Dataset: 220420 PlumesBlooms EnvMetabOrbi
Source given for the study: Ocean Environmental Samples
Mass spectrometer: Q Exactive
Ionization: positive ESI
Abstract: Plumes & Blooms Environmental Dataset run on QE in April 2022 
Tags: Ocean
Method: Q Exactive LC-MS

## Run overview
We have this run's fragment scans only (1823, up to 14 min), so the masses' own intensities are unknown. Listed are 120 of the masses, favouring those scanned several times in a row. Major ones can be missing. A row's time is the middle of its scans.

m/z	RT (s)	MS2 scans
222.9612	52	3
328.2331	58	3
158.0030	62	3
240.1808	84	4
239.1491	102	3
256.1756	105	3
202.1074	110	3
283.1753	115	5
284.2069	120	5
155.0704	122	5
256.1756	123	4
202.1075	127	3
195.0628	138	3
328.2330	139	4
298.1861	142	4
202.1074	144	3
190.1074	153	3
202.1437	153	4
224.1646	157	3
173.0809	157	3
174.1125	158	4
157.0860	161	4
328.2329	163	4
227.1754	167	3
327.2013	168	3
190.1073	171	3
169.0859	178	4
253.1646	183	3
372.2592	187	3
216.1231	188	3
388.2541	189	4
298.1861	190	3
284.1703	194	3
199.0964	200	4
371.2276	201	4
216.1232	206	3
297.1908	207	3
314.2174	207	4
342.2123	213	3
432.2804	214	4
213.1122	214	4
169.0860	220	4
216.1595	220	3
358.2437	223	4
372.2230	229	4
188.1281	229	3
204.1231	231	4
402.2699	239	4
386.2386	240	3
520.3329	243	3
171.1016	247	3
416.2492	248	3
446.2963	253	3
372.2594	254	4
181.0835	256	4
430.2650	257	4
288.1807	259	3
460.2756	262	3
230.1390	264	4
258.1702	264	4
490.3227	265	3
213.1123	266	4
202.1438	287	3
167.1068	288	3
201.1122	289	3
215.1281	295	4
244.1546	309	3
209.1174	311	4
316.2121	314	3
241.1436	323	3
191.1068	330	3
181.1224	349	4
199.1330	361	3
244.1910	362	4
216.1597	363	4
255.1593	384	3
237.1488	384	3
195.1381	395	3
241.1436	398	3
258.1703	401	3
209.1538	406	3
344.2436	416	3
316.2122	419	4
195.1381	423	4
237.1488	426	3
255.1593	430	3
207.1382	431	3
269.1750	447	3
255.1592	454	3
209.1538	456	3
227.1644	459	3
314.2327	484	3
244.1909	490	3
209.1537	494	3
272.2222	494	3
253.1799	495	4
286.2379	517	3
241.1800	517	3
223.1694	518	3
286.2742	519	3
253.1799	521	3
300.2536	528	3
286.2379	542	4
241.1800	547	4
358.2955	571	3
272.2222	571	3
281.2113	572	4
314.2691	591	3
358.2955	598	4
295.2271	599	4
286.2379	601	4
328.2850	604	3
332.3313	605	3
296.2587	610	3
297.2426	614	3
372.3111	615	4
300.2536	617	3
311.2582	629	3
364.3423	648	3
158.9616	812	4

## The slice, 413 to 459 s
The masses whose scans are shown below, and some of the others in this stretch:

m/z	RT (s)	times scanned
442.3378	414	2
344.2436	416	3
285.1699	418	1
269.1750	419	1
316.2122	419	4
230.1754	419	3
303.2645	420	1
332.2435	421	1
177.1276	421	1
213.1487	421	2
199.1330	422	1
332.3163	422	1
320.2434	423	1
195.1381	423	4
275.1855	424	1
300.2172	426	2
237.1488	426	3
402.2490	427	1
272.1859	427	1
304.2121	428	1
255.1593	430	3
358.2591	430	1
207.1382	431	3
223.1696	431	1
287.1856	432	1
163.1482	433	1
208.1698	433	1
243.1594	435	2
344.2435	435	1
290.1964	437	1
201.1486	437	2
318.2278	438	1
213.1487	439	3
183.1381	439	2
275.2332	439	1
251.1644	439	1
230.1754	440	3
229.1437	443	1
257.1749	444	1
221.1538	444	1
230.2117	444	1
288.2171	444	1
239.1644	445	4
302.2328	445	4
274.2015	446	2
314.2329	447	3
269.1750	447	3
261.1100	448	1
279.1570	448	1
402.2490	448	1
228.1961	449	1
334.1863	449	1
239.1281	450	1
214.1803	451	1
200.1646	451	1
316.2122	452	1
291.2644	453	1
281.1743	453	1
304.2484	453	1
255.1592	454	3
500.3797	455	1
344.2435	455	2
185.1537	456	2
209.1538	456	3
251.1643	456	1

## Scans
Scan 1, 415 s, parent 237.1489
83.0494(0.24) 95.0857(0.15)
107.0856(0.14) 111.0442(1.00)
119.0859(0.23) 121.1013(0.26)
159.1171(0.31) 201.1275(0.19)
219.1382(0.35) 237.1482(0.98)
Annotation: Level 3: related to the [M+H]+ ion of 7-methylidene-10-oxo-4-propan-2-ylundec-5-enoic acid, C=C(C=CC(CCC(=O)O)C(C)C)CCC(C)=O, with -CH4 (-16.0313 Da). Formula C14H20O3, [M+H]+. The scaffold is a hypothesis.
Peak formulas, by exact mass:
  95.0857 = C7H11+
  107.0856 = C8H11+
  111.0442 = C6H7O2+
  119.0859 = C9H11+
  159.1171 = C12H15+ (loss of C2H6O3)
  201.1275 = C14H17O+ (loss of 2 H2O)
  219.1382 = C14H19O2+ (loss of H2O)
  237.1482 = C14H21O3+ (precursor)

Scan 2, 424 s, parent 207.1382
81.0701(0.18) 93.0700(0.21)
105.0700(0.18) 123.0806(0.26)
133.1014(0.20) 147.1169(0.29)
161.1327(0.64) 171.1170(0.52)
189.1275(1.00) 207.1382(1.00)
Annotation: Ion formula C13H19O2+; adduct and structure open.
Peak formulas, by exact mass:
  81.0701 = C6H9+
  93.0700 = C7H9+
  105.0700 = C8H9+
  123.0806 = C8H11O+ (loss of C5H8O)
  147.1169 = C11H15+ (loss of C2H4O2)
  161.1327 = C12H17+ (loss of CH2O2)
  171.1170 = C13H15+ (loss of 2 H2O)
  189.1275 = C13H17O+ (loss of H2O)
  207.1382 = C13H19O2+ (precursor)

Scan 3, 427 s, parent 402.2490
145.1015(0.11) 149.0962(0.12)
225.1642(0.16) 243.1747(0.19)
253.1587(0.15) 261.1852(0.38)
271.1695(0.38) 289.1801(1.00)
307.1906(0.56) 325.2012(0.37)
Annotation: C20H36NO7+; most likely C20H32O7 as [M+NH4]+. No structure assigned.
Peak formulas, by exact mass:
  145.1015 = C11H13+
  149.0962 = C10H13O+
  225.1642 = C17H21+
  243.1747 = C17H23O+
  253.1587 = C18H21O+
  261.1852 = C17H25O2+
  271.1695 = C18H23O2+
  289.1801 = C18H25O3+
  307.1906 = C18H27O4+
  325.2012 = C18H29O5+ (loss of C2H7NO2)

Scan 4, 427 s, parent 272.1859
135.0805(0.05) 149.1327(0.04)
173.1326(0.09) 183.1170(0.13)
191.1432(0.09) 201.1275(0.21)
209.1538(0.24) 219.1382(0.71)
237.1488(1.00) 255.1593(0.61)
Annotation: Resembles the [M+NH4]+ spectrum of Isolactarorufin (CC1(C)CC2C(C1)C(C)(O)C13CC1(COC3=O)C2O, m/z 284.1856); the precursor differs by -C. Ion C14H26NO4+, neutral C14H22O4. The scaffold is a hypothesis.
Peak formulas, by exact mass:
  135.0805 = C9H11O+
  149.1327 = C11H17+
  173.1326 = C13H17+
  191.1432 = C13H19O+
  201.1275 = C14H17O+
  209.1538 = C13H21O2+ (loss of CH5NO2)
  219.1382 = C14H19O2+ (loss of 2 H2O + NH3)
  237.1488 = C14H21O3+ (loss of H2O + NH3)
  255.1593 = C14H23O4+ (loss of NH3)

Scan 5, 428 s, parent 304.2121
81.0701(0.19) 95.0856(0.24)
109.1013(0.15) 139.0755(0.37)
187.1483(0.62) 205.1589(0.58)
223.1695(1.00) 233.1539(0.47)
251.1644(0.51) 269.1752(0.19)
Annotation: C15H30NO5+; most likely C15H26O5 as [M+NH4]+. No structure assigned.
Peak formulas, by exact mass:
  81.0701 = C6H9+
  95.0856 = C7H11+
  109.1013 = C8H13+
  139.0755 = C8H11O2+
  187.1483 = C14H19+
  205.1589 = C14H21O+
  223.1695 = C14H23O2+
  233.1539 = C15H21O2+
  251.1644 = C15H23O3+ (loss of 2 H2O + NH3)
  269.1752 = C15H25O4+ (loss of H2O + NH3)

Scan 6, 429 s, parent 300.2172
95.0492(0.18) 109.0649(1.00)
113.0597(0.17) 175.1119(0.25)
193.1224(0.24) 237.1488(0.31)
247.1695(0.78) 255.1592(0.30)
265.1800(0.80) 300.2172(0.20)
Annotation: C16H30NO4+; most likely C16H26O4 as [M+NH4]+. No structure assigned.
Peak formulas, by exact mass:
  95.0492 = C6H7O+
  109.0649 = C7H9O+
  113.0597 = C6H9O2+
  237.1488 = C14H21O3+
  247.1695 = C16H23O2+ (loss of 2 H2O + NH3)
  255.1592 = C14H23O4+ (loss of C2H7N)
  265.1800 = C16H25O3+ (loss of H2O + NH3)
  300.2172 = C16H30NO4+ (precursor)

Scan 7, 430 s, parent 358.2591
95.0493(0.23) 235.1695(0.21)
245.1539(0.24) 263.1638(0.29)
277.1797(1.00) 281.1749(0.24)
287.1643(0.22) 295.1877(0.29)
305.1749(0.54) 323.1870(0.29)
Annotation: Tentative composition C19H36NO5+.
Peak formulas, by exact mass:
  95.0493 = C6H7O+
  245.1539 = C16H21O2+
  263.1638 = C16H23O3+
  277.1797 = C17H25O3+
  281.1749 = C16H25O4+

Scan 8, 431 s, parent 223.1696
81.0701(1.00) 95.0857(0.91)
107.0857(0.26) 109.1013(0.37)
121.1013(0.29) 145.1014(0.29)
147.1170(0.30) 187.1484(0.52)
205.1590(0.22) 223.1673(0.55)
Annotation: Ion formula C14H23O2+; adduct and structure open.
Peak formulas, by exact mass:
  81.0701 = C6H9+
  95.0857 = C7H11+
  107.0857 = C8H11+
  109.1013 = C8H13+
  145.1014 = C11H13+
  147.1170 = C11H15+ (loss of C3H8O2)
  187.1484 = C14H19+ (loss of 2 H2O)
  205.1590 = C14H21O+ (loss of H2O)
  223.1673 = C14H23O2+ (precursor)

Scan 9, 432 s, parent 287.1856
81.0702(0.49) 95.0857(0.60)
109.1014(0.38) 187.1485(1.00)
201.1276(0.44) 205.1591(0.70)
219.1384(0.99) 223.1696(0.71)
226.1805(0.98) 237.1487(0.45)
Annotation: Elutes with scan 5, and the two masses fit one molecule, C15H26O5, as [M+NH4]+ there and [M+H]+ here. The ion is then C15H27O5+.
Peak formulas, by exact mass:
  81.0702 = C6H9+
  95.0857 = C7H11+
  109.1014 = C8H13+
  187.1485 = C14H19+
  201.1276 = C14H17O+
  205.1591 = C14H21O+
  219.1384 = C14H19O2+
  223.1696 = C14H23O2+ (loss of CH2O2 + H2O)
  237.1487 = C14H21O3+

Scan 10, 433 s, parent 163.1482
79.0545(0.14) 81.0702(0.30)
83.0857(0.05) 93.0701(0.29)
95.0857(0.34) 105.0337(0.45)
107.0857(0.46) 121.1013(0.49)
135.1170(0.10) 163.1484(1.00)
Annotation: Ion formula C12H19+; adduct and structure open.
Peak formulas, by exact mass:
  79.0545 = C6H7+ (loss of C6H12)
  81.0702 = C6H9+ (loss of C6H10)
  83.0857 = C6H11+ (loss of C6H8)
  93.0701 = C7H9+ (loss of C5H10)
  95.0857 = C7H11+ (loss of C5H8)
  107.0857 = C8H11+ (loss of C4H8)
  135.1170 = C10H15+ (loss of C2H4)
  163.1484 = C12H19+ (precursor)

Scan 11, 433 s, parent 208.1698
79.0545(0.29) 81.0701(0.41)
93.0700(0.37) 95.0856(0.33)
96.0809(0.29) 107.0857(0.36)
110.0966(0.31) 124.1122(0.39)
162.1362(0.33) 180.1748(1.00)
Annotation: Tentative composition C13H22NO+.
Peak formulas, by exact mass:
  79.0545 = C6H7+
  81.0701 = C6H9+
  93.0700 = C7H9+
  95.0856 = C7H11+
  96.0809 = C6H10N+
  107.0857 = C8H11+
  110.0966 = C7H12N+ (loss of C6H10O)
  124.1122 = C8H14N+ (loss of C5H8O)
  180.1748 = C12H22N+ (loss of CO)

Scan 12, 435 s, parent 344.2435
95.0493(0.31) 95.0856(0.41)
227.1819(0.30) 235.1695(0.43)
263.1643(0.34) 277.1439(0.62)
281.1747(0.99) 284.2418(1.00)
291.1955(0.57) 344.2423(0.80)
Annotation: Fragments with one fitting formula: 95.0856 C7H11+, 95.0493 C6H7O+.

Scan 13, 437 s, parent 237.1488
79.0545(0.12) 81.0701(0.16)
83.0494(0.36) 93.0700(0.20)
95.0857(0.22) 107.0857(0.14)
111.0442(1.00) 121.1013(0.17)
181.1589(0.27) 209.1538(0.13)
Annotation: Ion formula C14H21O3+; adduct and structure open.
Peak formulas, by exact mass:
  79.0545 = C6H7+
  81.0701 = C6H9+
  83.0494 = C5H7O+
  93.0700 = C7H9+
  95.0857 = C7H11+
  107.0857 = C8H11+
  111.0442 = C6H7O2+
  181.1589 = C12H21O+ (loss of C2O2)
  209.1538 = C13H21O2+ (loss of CO)

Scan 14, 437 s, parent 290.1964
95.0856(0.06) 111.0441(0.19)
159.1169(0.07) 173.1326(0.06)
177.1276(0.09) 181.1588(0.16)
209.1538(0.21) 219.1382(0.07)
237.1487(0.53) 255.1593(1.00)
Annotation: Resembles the [M+NH4]+ spectrum of 4-Oxododecanedioic acid (O=C(O)CCCCCCCC(=O)CCC(=O)O, m/z 262.1649); the precursor differs by +C2H4. Ion C14H28NO5+, neutral C14H24O5. Treat the relationship as a lead only.
Peak formulas, by exact mass:
  95.0856 = C7H11+
  111.0441 = C6H7O2+
  173.1326 = C13H17+
  177.1276 = C12H17O+
  181.1588 = C12H21O+
  209.1538 = C13H21O2+
  219.1382 = C14H19O2+
  237.1487 = C14H21O3+ (loss of 2 H2O + NH3)
  255.1593 = C14H23O4+ (loss of H2O + NH3)

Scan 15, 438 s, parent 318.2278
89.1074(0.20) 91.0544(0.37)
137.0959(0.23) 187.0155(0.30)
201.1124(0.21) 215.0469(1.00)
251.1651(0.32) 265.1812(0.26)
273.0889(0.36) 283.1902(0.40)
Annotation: Ion formula C16H32NO5+; adduct and structure open. This ion alone may not settle the call.
Peak formulas, by exact mass:
  91.0544 = C7H7+
  137.0959 = C9H13O+
  201.1124 = C10H17O4+
  251.1651 = C15H23O3+
  283.1902 = C16H27O4+ (loss of H2O + NH3)

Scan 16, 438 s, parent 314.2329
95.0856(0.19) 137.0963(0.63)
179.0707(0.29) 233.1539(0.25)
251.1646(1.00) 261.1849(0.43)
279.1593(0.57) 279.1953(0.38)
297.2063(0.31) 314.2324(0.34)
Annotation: C17H32NO4+; most likely C17H28O4 as [M+NH4]+. No structure assigned.
Peak formulas, by exact mass:
  95.0856 = C7H11+
  137.0963 = C9H13O+
  233.1539 = C15H21O2+
  251.1646 = C15H23O3+
  261.1849 = C17H25O2+ (loss of 2 H2O + NH3)
  279.1953 = C17H27O3+ (loss of H2O + NH3)
  297.2063 = C17H29O4+ (loss of NH3)
  314.2324 = C17H32NO4+ (precursor)

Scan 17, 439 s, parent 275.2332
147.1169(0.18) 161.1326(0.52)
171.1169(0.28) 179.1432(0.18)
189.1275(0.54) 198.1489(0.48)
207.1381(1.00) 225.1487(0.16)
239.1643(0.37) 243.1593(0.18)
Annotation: Tentative composition C14H31N2O3+. This ion alone may not settle the call. Much of the strong signal is not assigned to this ion.

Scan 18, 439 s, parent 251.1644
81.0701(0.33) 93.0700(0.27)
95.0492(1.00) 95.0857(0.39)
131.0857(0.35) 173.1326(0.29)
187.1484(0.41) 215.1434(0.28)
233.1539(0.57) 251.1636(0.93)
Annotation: Ion formula C15H23O3+; adduct and structure open.
Peak formulas, by exact mass:
  81.0701 = C6H9+
  93.0700 = C7H9+
  95.0492 = C6H7O+
  95.0857 = C7H11+
  131.0857 = C10H11+
  173.1326 = C13H17+ (loss of C2H6O3)
  187.1484 = C14H19+ (loss of CH2O2 + H2O)
  215.1434 = C15H19O+ (loss of 2 H2O)
  233.1539 = C15H21O2+ (loss of H2O)
  251.1636 = C15H23O3+ (precursor)

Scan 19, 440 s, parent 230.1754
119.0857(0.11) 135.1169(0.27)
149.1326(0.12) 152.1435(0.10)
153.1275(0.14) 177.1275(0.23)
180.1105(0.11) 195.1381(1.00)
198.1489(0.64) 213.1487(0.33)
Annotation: Ion formula C12H24NO3+; adduct and structure open.
Peak formulas, by exact mass:
  119.0857 = C9H11+
  135.1169 = C10H15+
  149.1326 = C11H17+
  152.1435 = C10H18N+ (loss of C2H6O3)
  153.1275 = C10H17O+ (loss of C2H7NO2)
  177.1275 = C12H17O+ (loss of 2 H2O + NH3)
  195.1381 = C12H19O2+ (loss of H2O + NH3)
  198.1489 = C11H20NO2+ (loss of CH4O)
  213.1487 = C12H21O3+ (loss of NH3)

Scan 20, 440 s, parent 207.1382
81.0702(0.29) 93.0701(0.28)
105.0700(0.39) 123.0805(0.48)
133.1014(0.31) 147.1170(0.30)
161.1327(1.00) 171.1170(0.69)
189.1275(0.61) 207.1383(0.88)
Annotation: Ion formula C13H19O2+; adduct and structure open.
Peak formulas, by exact mass:
  81.0702 = C6H9+
  93.0701 = C7H9+
  105.0700 = C8H9+
  123.0805 = C8H11O+ (loss of C5H8O)
  147.1170 = C11H15+ (loss of C2H4O2)
  161.1327 = C12H17+ (loss of CH2O2)
  171.1170 = C13H15+ (loss of 2 H2O)
  189.1275 = C13H17O+ (loss of H2O)
  207.1383 = C13H19O2+ (precursor)

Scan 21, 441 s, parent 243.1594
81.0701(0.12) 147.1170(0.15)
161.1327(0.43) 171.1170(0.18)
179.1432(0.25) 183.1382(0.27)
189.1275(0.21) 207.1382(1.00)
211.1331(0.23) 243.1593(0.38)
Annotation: Ion formula C13H23O4+; adduct and structure open.
Peak formulas, by exact mass:
  81.0701 = C6H9+
  147.1170 = C11H15+
  161.1327 = C12H17+
  171.1170 = C13H15+
  179.1432 = C12H19O+ (loss of CH2O2 + H2O)
  183.1382 = C11H19O2+ (loss of C2H4O2)
  189.1275 = C13H17O+ (loss of 3 H2O)
  207.1382 = C13H19O2+ (loss of 2 H2O)
  211.1331 = C12H19O3+ (loss of CH4O)
  243.1593 = C13H23O4+ (precursor)

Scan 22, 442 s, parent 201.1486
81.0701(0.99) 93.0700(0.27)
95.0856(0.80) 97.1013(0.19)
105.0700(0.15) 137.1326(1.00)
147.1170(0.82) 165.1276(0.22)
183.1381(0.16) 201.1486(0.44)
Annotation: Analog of FA 12:2;O2; mass difference -27.9949, -CO. Likely C11H20O3, observed as [M+H]+. The link is tentative.
Peak formulas, by exact mass:
  81.0701 = C6H9+
  93.0700 = C7H9+
  95.0856 = C7H11+
  105.0700 = C8H9+
  137.1326 = C10H17+ (loss of CH2O2 + H2O)
  147.1170 = C11H15+ (loss of 3 H2O)
  165.1276 = C11H17O+ (loss of 2 H2O)
  183.1381 = C11H19O2+ (loss of H2O)
  201.1486 = C11H21O3+ (precursor)

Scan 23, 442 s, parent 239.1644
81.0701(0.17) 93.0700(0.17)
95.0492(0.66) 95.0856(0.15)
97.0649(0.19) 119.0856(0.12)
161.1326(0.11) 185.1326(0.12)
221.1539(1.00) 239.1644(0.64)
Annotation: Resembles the [M+H-2H2O]+ spectrum of FA 18:2;O3 (m/z 293.2111); the precursor differs by -C4H6. That gives C14H23O3+. The link is tentative.
Peak formulas, by exact mass:
  81.0701 = C6H9+
  93.0700 = C7H9+
  95.0492 = C6H7O+
  95.0856 = C7H11+
  97.0649 = C6H9O+
  119.0856 = C9H11+
  161.1326 = C12H17+ (loss of C2H6O3)
  185.1326 = C14H17+ (loss of 3 H2O)
  221.1539 = C14H21O2+ (loss of H2O)
  239.1644 = C14H23O3+ (precursor)

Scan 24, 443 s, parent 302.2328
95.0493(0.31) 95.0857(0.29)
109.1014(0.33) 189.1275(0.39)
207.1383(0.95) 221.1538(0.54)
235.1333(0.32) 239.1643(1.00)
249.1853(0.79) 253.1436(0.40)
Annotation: C16H32NO4+; most likely C16H28O4 as [M+NH4]+. No structure assigned.
Peak formulas, by exact mass:
  95.0493 = C6H7O+
  95.0857 = C7H11+
  109.1014 = C8H13+
  189.1275 = C13H17O+
  207.1383 = C13H19O2+
  221.1538 = C14H21O2+
  239.1643 = C14H23O3+
  249.1853 = C16H25O2+ (loss of 2 H2O + NH3)

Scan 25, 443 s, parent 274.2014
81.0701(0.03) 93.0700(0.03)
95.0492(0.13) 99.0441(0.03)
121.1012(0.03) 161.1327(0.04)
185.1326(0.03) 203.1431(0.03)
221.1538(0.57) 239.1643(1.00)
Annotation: C14H28NO4+; most likely C14H24O4 as [M+NH4]+. No structure assigned.
Peak formulas, by exact mass:
  95.0492 = C6H7O+
  161.1327 = C12H17+
  221.1538 = C14H21O2+ (loss of 2 H2O + NH3)
  239.1643 = C14H23O3+ (loss of H2O + NH3)

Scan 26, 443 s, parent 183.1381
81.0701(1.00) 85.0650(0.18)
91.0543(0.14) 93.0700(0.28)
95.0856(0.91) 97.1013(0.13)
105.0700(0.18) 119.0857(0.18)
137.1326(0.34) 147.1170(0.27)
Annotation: Elutes with scan 22, and together they fit one molecule, C11H20O3, as [M+H]+ there and [M+H-H2O]+ here. So this ion is probably C11H19O2+.
Peak formulas, by exact mass:
  81.0701 = C6H9+
  85.0650 = C5H9O+ (loss of C6H10O)
  91.0543 = C7H7+
  93.0700 = C7H9+ (loss of C4H10O2)
  95.0856 = C7H11+ (loss of C4H8O2)
  97.1013 = C7H13+ (loss of C4H6O2)
  105.0700 = C8H9+
  119.0857 = C9H11+
  137.1326 = C10H17+ (loss of CH2O2)
  147.1170 = C11H15+ (loss of 2 H2O)

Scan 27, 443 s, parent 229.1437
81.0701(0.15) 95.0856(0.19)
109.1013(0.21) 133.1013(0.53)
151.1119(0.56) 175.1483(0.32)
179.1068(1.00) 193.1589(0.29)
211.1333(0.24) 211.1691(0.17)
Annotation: C12H21O4+; most likely C12H20O4 as [M+H]+. No structure assigned.
Peak formulas, by exact mass:
  81.0701 = C6H9+
  95.0856 = C7H11+
  109.1013 = C8H13+
  151.1119 = C10H15O+ (loss of C2H6O3)
  179.1068 = C11H15O2+
  211.1333 = C12H19O3+ (loss of H2O)

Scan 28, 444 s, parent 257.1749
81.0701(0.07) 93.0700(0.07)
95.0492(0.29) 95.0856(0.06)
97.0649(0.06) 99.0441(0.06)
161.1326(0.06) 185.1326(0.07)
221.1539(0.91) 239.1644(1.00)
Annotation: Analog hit: FA 18:2;O3 | [M+H-H2O]+ | delta -54.0470 | -C4H6. That gives C14H25O4+. The scaffold is a hypothesis.
Peak formulas, by exact mass:
  81.0701 = C6H9+
  93.0700 = C7H9+
  95.0492 = C6H7O+
  95.0856 = C7H11+
  97.0649 = C6H9O+
  161.1326 = C12H17+
  185.1326 = C14H17+
  221.1539 = C14H21O2+ (loss of 2 H2O)
  239.1644 = C14H23O3+ (loss of H2O)

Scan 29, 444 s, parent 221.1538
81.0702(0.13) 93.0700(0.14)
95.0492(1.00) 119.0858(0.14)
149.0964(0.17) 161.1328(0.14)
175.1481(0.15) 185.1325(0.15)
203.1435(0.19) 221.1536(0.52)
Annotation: Ion formula C14H21O2+; adduct and structure open.
Peak formulas, by exact mass:
  81.0702 = C6H9+
  93.0700 = C7H9+
  95.0492 = C6H7O+
  119.0858 = C9H11+
  149.0964 = C10H13O+ (loss of C4H8O)
  161.1328 = C12H17+ (loss of C2H4O2)
  175.1481 = C13H19+ (loss of CH2O2)
  185.1325 = C14H17+ (loss of 2 H2O)
  203.1435 = C14H19O+ (loss of H2O)
  221.1536 = C14H21O2+ (precursor)

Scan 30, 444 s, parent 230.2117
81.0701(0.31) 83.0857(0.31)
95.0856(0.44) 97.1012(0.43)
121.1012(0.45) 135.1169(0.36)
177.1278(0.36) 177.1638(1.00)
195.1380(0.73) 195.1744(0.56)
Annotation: C13H28NO2+; most likely C13H27NO2 as [M+H]+. No structure assigned.
Ranked candidates for C13H27NO2 [M+H]+:
  NC(=O)CCCCCCCCCCCCO (in silico) 7%
  13-amino-tridecanoic acid, NCCCCCCCCCCCCC(=O)O 5%
  12-aminotridecanoic acid, CC(N)CCCCCCCCCCC(=O)O 5%
  something else 83%
Peak formulas, by exact mass:
  81.0701 = C6H9+
  83.0857 = C6H11+
  95.0856 = C7H11+
  97.1012 = C7H13+
  135.1169 = C10H15+
  177.1638 = C13H21+ (loss of 2 H2O + NH3)
  195.1744 = C13H23O+ (loss of H2O + NH3)

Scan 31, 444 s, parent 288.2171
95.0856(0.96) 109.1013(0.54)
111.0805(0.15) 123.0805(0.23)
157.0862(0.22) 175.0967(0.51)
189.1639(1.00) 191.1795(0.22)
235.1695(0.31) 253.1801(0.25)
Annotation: Ion formula C15H30NO4+; adduct and structure open.
Peak formulas, by exact mass:
  95.0856 = C7H11+
  109.1013 = C8H13+
  111.0805 = C7H11O+
  123.0805 = C8H11O+
  157.0862 = C8H13O3+
  175.0967 = C8H15O4+
  189.1639 = C14H21+
  191.1795 = C14H23+
  235.1695 = C15H23O2+ (loss of 2 H2O + NH3)
  253.1801 = C15H25O3+ (loss of H2O + NH3)

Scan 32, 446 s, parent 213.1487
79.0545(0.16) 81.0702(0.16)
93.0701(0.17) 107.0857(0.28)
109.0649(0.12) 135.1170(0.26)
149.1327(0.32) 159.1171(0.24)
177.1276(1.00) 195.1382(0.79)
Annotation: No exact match. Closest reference: Loliolide, CC1(C)CC(O)CC2(C)OC(=O)C=C12 ([M+H]+ 197.1172), shifted by +16.0313 (+CH4). Ion C12H21O3+, neutral C12H20O3. The formula is firmer than the structure.
Peak formulas, by exact mass:
  79.0545 = C6H7+
  81.0702 = C6H9+
  93.0701 = C7H9+
  107.0857 = C8H11+
  109.0649 = C7H9O+
  135.1170 = C10H15+ (loss of C2H6O3)
  149.1327 = C11H17+ (loss of CH2O2 + H2O)
  159.1171 = C12H15+ (loss of 3 H2O)
  177.1276 = C12H17O+ (loss of 2 H2O)
  195.1382 = C12H19O2+ (loss of H2O)

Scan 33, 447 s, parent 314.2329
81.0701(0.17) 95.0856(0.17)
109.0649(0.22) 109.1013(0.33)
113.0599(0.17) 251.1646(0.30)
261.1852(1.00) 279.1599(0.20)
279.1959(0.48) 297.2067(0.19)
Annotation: Ion formula C17H32NO4+; adduct and structure open.
Peak formulas, by exact mass:
  81.0701 = C6H9+
  95.0856 = C7H11+
  109.0649 = C7H9O+
  109.1013 = C8H13+
  113.0599 = C6H9O2+
  251.1646 = C15H23O3+
  261.1852 = C17H25O2+ (loss of 2 H2O + NH3)
  279.1959 = C17H27O3+ (loss of H2O + NH3)
  297.2067 = C17H29O4+ (loss of NH3)

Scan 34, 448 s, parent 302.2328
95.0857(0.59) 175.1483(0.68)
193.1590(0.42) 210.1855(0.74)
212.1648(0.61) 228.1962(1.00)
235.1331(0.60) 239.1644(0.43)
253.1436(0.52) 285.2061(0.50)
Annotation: Ion formula C16H32NO4+; adduct and structure open.
Peak formulas, by exact mass:
  95.0857 = C7H11+
  175.1483 = C13H19+
  193.1590 = C13H21O+
  210.1855 = C13H24NO+ (loss of C3H8O3)
  212.1648 = C12H22NO2+ (loss of C4H10O2)
  228.1962 = C13H26NO2+ (loss of C3H6O2)
  239.1644 = C14H23O3+
  285.2061 = C16H29O4+ (loss of NH3)

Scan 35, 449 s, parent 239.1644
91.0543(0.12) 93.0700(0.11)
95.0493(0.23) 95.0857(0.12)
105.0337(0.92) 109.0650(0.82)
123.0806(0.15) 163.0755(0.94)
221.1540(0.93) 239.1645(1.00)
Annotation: C14H23O3+; most likely C14H22O3 as [M+H]+. No structure assigned.
Peak formulas, by exact mass:
  91.0543 = C7H7+
  93.0700 = C7H9+
  95.0493 = C6H7O+
  95.0857 = C7H11+
  105.0337 = C7H5O+
  109.0650 = C7H9O+
  123.0806 = C8H11O+
  221.1540 = C14H21O2+ (loss of H2O)
  239.1645 = C14H23O3+ (precursor)

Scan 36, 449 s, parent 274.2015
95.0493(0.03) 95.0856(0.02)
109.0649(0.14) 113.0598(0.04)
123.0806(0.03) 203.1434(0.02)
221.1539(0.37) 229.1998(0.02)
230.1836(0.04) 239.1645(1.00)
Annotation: Ion formula C14H28NO4+; adduct and structure open.
Peak formulas, by exact mass:
  109.0649 = C7H9O+
  113.0598 = C6H9O2+
  221.1539 = C14H21O2+ (loss of 2 H2O + NH3)
  239.1645 = C14H23O3+ (loss of H2O + NH3)

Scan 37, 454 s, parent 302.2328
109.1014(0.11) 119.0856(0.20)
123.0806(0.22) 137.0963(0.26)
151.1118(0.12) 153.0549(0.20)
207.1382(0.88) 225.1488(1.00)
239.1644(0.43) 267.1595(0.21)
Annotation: C16H32NO4+; most likely C16H28O4 as [M+NH4]+. No structure assigned.
Peak formulas, by exact mass:
  109.1014 = C8H13+
  119.0856 = C9H11+
  123.0806 = C8H11O+
  137.0963 = C9H13O+
  151.1118 = C10H15O+
  153.0549 = C8H9O3+
  207.1382 = C13H19O2+
  225.1488 = C13H21O3+
  239.1644 = C14H23O3+

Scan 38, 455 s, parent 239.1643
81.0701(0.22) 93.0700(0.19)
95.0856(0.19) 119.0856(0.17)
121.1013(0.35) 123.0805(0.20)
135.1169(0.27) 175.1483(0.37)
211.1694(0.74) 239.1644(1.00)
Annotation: Ion formula C14H23O3+; adduct and structure open.
Peak formulas, by exact mass:
  81.0701 = C6H9+
  93.0700 = C7H9+
  95.0856 = C7H11+
  119.0856 = C9H11+
  123.0805 = C8H11O+
  135.1169 = C10H15+
  175.1483 = C13H19+ (loss of CH2O2 + H2O)
  211.1694 = C13H23O2+ (loss of CO)
  239.1644 = C14H23O3+ (precursor)

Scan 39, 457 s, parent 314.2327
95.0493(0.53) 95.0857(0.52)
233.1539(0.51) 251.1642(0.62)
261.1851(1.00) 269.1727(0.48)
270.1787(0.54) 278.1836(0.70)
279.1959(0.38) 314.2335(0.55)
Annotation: C17H32NO4+; most likely C17H28O4 as [M+NH4]+. No structure assigned.
Peak formulas, by exact mass:
  95.0493 = C6H7O+
  95.0857 = C7H11+
  233.1539 = C15H21O2+
  251.1642 = C15H23O3+
  261.1851 = C17H25O2+ (loss of 2 H2O + NH3)
  279.1959 = C17H27O3+ (loss of H2O + NH3)
  314.2335 = C17H32NO4+ (precursor)

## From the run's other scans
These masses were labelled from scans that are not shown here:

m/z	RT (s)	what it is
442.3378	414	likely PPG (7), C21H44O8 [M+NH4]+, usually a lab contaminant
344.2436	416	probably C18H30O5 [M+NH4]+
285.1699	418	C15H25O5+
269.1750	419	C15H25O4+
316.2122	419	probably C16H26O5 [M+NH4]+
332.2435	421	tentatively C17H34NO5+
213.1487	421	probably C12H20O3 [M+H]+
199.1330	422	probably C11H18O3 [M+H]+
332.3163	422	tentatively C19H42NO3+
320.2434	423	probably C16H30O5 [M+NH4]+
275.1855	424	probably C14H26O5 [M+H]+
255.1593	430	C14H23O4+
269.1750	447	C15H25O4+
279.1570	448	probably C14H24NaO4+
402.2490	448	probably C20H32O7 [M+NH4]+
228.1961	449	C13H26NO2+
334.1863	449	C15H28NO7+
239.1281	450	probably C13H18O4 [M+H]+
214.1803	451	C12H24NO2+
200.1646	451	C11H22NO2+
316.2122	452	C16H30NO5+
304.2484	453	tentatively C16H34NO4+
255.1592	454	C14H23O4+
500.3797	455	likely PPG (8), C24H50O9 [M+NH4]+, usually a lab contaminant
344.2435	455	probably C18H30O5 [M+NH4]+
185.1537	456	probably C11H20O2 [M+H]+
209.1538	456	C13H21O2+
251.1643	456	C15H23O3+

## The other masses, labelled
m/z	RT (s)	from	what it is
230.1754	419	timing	probably [M+NH4]+ of the molecule that gives 213.1487 (C12H20O3)
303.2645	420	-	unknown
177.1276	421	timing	probably [M+H-2H2O]+ of the molecule that gives 213.1487 (C12H20O3)
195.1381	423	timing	probably [M+H-H2O]+ of the molecule that gives 213.1487 (C12H20O3)
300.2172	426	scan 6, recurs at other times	probably C16H26O4 [M+NH4]+ (perhaps background, or a peak's tail)
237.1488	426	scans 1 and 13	probably C14H20O3 [M+H]+
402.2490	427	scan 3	probably C20H32O7 [M+NH4]+
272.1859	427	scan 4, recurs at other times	probably C14H22O4 [M+NH4]+ (perhaps background, or a peak's tail)
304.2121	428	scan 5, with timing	probably [M+NH4]+ of the molecule that gives 287.1856 (C15H26O5)
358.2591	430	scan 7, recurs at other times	tentatively C19H36NO5+ (perhaps background, or a peak's tail)
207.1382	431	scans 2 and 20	C13H19O2+
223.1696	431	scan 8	C14H23O2+
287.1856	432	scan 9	probably C15H26O5 [M+H]+
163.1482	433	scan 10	C12H19+
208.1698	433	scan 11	tentatively C13H22NO+
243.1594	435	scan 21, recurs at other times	C13H23O4+ (perhaps background, or a peak's tail)
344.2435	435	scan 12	unknown
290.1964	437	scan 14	probably C14H24O5 [M+NH4]+
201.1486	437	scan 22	probably C11H20O3 [M+H]+
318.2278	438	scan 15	probably C16H32NO5+
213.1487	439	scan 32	probably C12H20O3 [M+H]+
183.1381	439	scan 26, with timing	probably [M+H-H2O]+ of the molecule that gives 201.1486 (C11H20O3)
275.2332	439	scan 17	tentatively C14H31N2O3+ (the spectrum may be mixed)
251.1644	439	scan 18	C15H23O3+
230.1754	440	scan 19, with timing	probably [M+NH4]+ of the molecule that gives 213.1487 (C12H20O3)
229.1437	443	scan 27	probably C12H20O4 [M+H]+
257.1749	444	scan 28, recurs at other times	C14H25O4+ (perhaps background, or a peak's tail)
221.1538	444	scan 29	C14H21O2+
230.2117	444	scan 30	probably C13H27NO2 [M+H]+
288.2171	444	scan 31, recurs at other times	C15H30NO4+ (perhaps background, or a peak's tail)
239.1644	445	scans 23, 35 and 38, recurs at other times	probably C14H22O3 [M+H]+ (perhaps background, or a peak's tail)
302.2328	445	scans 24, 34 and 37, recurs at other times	probably C16H28O4 [M+NH4]+ (perhaps background, or a peak's tail)
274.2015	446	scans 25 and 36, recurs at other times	probably C14H24O4 [M+NH4]+ (perhaps background, or a peak's tail)
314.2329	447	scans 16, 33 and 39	probably C17H28O4 [M+NH4]+
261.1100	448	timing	probably [M+Na]+ of the molecule that gives 239.1281 (C13H18O4)
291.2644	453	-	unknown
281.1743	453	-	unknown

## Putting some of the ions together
- At 421 s, 4 masses probably come from one molecule, C12H20O3: 213.1487 [M+H]+, 230.1754 [M+NH4]+, 195.1381 [M+H-H2O]+ and 177.1276 [M+H-2H2O]+.
- At 432 s, 2 masses probably come from one molecule, C15H26O5: 287.1856 [M+H]+ and 304.2121 [M+NH4]+.
- At 437 s, 2 masses probably come from one molecule, C11H20O3: 201.1486 [M+H]+ and 183.1381 [M+H-H2O]+.
- At 439 s, 2 masses probably come from one molecule, C12H20O3: 213.1487 [M+H]+ and 230.1754 [M+NH4]+.
- At 450 s, 2 masses probably come from one molecule, C13H18O4: 239.1281 [M+H]+ and 261.1100 [M+Na]+.